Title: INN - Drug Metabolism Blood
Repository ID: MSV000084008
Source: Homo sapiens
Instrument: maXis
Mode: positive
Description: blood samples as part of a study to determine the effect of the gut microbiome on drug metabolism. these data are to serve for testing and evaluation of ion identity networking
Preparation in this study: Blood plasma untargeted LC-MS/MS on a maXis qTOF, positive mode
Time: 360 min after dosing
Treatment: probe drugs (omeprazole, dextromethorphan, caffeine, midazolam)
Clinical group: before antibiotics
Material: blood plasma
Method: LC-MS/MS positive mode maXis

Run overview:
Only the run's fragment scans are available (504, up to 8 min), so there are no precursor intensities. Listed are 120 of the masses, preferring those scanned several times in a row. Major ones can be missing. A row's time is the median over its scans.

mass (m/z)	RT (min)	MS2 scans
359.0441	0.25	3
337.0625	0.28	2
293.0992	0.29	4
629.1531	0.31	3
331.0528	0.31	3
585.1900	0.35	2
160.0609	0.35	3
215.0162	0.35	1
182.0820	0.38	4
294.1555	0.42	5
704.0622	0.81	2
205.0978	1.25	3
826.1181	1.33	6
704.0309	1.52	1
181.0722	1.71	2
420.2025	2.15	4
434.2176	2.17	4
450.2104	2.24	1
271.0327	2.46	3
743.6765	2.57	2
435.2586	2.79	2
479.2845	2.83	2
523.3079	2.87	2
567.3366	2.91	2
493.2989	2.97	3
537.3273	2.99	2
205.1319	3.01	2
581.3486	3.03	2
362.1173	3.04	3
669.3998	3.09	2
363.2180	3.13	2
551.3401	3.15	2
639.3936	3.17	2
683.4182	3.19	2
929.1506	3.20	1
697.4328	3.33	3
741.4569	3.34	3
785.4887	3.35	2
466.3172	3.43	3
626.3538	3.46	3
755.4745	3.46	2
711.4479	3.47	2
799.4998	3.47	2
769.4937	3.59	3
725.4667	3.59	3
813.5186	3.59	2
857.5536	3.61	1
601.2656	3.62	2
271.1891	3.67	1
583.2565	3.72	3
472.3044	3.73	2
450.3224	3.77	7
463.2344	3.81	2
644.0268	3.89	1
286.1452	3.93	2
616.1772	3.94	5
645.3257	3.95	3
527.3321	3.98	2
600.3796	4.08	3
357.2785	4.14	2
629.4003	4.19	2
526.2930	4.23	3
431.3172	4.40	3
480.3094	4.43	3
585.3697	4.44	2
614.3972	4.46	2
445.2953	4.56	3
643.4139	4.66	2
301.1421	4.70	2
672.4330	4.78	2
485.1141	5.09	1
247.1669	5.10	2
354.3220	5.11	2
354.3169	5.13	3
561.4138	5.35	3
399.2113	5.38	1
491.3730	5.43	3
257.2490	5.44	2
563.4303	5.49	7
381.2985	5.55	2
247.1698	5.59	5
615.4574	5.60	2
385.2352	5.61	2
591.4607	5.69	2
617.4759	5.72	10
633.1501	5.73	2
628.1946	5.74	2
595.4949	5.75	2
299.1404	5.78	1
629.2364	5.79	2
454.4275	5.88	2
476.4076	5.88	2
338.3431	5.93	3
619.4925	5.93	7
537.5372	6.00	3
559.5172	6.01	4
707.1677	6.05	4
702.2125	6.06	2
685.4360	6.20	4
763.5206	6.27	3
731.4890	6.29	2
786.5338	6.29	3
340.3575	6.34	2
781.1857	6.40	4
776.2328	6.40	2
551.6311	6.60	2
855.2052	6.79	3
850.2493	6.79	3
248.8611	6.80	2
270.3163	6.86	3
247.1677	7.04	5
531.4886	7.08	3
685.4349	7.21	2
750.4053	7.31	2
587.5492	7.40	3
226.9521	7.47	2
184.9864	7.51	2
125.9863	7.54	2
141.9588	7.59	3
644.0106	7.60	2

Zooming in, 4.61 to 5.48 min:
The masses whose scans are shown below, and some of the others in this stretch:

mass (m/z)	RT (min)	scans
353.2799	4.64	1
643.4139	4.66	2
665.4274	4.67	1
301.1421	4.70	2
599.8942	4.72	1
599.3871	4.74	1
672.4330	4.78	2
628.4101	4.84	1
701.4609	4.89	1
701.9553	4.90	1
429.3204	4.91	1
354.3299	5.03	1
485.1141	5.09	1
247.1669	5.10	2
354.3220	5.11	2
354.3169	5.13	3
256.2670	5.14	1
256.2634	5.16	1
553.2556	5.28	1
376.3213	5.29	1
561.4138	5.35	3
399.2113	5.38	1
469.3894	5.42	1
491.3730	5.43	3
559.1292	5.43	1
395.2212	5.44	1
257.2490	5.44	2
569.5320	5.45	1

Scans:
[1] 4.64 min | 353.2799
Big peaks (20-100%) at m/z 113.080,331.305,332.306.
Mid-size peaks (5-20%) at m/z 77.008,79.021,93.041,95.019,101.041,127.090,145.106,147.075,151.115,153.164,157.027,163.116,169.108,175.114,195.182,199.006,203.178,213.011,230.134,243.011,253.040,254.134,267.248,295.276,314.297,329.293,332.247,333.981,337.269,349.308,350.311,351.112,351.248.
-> By mass alone: 153.164 C11H21+, 147.075 C5H11N2O3+. No formula scored well. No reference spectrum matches.

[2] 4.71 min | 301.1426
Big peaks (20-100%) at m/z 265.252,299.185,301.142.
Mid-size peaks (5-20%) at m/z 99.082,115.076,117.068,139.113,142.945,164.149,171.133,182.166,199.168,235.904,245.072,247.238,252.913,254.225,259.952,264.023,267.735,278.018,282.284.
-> Tentative composition C16H22NaO4+. A better scan would help confirm this.

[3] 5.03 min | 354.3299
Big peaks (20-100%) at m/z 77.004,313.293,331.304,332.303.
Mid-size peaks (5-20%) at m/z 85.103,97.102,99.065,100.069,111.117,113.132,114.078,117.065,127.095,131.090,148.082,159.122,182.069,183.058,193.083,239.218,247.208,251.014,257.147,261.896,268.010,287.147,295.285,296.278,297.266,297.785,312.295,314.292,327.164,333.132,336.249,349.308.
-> By mass alone: 113.132 C8H17+, 111.117 C8H15+, 99.065 C3H7N4+, 97.102 C7H13+, 85.103 C6H13+. No formula scored well. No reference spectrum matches.

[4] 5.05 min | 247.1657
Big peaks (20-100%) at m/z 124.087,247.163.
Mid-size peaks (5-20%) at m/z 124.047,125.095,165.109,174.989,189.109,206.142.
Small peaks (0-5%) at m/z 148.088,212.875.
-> Tentative composition C12H19N6+. A better scan would help confirm this. (p = 0.76).
Fragment ions: 206.142: C10H16N5+ (C2H3N lost); 148.088: C8H10N3+ (C4H9N3 lost); 124.087: C6H10N3+

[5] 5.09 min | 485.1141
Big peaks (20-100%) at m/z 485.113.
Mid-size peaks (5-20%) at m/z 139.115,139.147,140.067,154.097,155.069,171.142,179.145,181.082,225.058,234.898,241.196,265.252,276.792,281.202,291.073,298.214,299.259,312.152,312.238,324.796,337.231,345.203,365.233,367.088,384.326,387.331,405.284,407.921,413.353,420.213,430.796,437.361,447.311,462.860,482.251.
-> Tentative composition C23H21F3N2NaO3S+. Another ion of the same compound would help confirm this.

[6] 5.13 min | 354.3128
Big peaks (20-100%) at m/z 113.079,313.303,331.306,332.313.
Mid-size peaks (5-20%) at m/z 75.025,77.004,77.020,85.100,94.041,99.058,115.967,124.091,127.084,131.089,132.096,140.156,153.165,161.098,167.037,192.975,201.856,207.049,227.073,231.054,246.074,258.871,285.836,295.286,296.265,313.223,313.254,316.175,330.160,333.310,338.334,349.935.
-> By mass alone: 153.165 C11H21+, 85.100 C6H13+. No formula scored well. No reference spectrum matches.

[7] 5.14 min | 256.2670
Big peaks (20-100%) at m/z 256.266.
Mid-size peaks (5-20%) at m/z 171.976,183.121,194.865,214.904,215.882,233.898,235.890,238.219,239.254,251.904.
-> Tentative composition C16H34NO+. A better scan would help confirm this.

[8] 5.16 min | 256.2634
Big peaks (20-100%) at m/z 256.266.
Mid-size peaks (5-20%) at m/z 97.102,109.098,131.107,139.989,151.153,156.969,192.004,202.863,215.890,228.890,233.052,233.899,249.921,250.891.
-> Tentative composition C16H34NO+. A better scan would help confirm this.

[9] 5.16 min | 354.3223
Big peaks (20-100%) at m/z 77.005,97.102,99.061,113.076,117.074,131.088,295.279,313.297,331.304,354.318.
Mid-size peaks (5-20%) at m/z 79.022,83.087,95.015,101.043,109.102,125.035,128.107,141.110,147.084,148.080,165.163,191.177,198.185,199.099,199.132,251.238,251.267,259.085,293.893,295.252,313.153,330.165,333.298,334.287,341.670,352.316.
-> By mass alone: 109.102 C8H13+, 97.102 C7H13+, 83.087 C6H11+. No formula scored well. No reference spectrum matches.

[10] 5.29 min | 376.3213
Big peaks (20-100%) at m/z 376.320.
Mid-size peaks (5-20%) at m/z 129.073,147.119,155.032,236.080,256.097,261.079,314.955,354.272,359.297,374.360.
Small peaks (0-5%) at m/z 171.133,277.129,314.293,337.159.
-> Tentative composition C24H42NO2+. A better scan would help confirm this.

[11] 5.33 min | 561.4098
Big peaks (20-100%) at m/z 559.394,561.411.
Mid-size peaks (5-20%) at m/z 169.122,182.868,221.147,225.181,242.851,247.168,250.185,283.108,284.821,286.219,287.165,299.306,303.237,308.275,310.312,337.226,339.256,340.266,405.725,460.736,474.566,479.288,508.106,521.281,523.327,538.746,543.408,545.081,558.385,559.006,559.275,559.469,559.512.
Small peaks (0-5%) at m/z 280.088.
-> Tentative composition C32H58NaO6+. A better scan would help confirm this.

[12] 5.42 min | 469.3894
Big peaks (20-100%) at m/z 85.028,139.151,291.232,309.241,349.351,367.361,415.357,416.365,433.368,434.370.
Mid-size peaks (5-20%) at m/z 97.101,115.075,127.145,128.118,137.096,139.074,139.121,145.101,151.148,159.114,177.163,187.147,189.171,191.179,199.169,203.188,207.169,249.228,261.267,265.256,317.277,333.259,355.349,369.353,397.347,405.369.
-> Tentative composition C28H53O5+. (p = 0.53).
Fragment ions: 433.368: C28H49O3+ (2 H2O lost); 415.357: C28H47O2+ (3 H2O lost); 405.369: C27H49O2+ (CH2O2 + H2O lost); 397.347: C28H45O+; 369.353: C27H45+; 367.361: C24H47O2+; 349.351: C24H45O+; 309.241: C19H33O3+; 199.169: C12H23O2+; 191.179: C14H23+; 187.147: C14H19+; 177.163: C13H21+; 151.148: C11H19+; 145.101: C11H13+; 139.074: C8H11O2+; 137.096: C9H13O+; 115.075: C6H11O2+; 97.101: C7H13+; 85.028: C4H5O2+

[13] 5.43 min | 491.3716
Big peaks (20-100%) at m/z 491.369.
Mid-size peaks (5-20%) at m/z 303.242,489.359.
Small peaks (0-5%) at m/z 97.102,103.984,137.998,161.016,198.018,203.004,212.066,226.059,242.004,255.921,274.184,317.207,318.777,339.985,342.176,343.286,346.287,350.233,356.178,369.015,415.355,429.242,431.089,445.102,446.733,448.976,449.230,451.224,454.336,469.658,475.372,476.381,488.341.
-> Tentative composition C30H51O5+. A better scan would help confirm this.

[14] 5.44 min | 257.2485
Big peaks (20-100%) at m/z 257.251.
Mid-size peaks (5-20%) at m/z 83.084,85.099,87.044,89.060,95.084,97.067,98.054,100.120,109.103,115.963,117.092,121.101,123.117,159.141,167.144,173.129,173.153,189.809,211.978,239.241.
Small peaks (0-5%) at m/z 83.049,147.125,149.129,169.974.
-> Likely formula C16H32O2 ([M+H]+, ion C16H33O2+). (p = 0.82). Class: Fatty Acyls.
Candidates for C16H32O2 [M+H]+, with the chance of each: Methyl pentadecanoate, CCCCCCCCCCCCCCC(=O)OC, p=0.22; Tetradecyl acetate, CCCCCCCCCCCCCCOC(C)=O, p=0.04; something else, p=0.74
Fragment ions: 173.153: C10H21O2+ (C6H12 lost); 123.117: C9H15+; 121.101: C9H13+; 117.092: C6H13O2+; 109.103: C8H13+; 95.084: C7H11+; 87.044: C4H7O2+; 85.099: C6H13+; 83.084: C6H11+; 83.049: C5H7O+

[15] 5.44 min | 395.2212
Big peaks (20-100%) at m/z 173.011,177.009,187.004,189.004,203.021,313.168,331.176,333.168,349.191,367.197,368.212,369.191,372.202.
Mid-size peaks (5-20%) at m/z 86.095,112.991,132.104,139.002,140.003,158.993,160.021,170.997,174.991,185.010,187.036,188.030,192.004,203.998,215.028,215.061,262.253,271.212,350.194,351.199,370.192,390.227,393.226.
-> Losses from the precursor: HCN to 368.212. By mass alone: 86.095 C5H12N+. No formula scored well. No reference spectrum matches.

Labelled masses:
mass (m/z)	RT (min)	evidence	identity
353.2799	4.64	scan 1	not assigned
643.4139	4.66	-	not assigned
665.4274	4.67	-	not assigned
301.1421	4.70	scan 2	tentatively C16H22NaO4+
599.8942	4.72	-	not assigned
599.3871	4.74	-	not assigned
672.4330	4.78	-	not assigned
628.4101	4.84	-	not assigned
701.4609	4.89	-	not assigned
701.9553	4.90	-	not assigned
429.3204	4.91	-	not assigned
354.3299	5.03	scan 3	not assigned
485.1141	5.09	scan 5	tentatively C23H21F3N2NaO3S+
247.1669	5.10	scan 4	tentatively C12H19N6+
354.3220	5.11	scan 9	not assigned
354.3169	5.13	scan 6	not assigned
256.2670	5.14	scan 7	tentatively C16H34NO+
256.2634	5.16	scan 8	tentatively C16H34NO+
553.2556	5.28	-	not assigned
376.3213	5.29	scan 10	tentatively C24H42NO2+
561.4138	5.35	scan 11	tentatively C32H58NaO6+
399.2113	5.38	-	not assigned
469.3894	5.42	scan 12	tentatively C28H53O5+
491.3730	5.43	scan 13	tentatively C30H51O5+
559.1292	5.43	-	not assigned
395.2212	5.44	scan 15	not assigned
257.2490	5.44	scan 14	probably C16H32O2 [M+H]+
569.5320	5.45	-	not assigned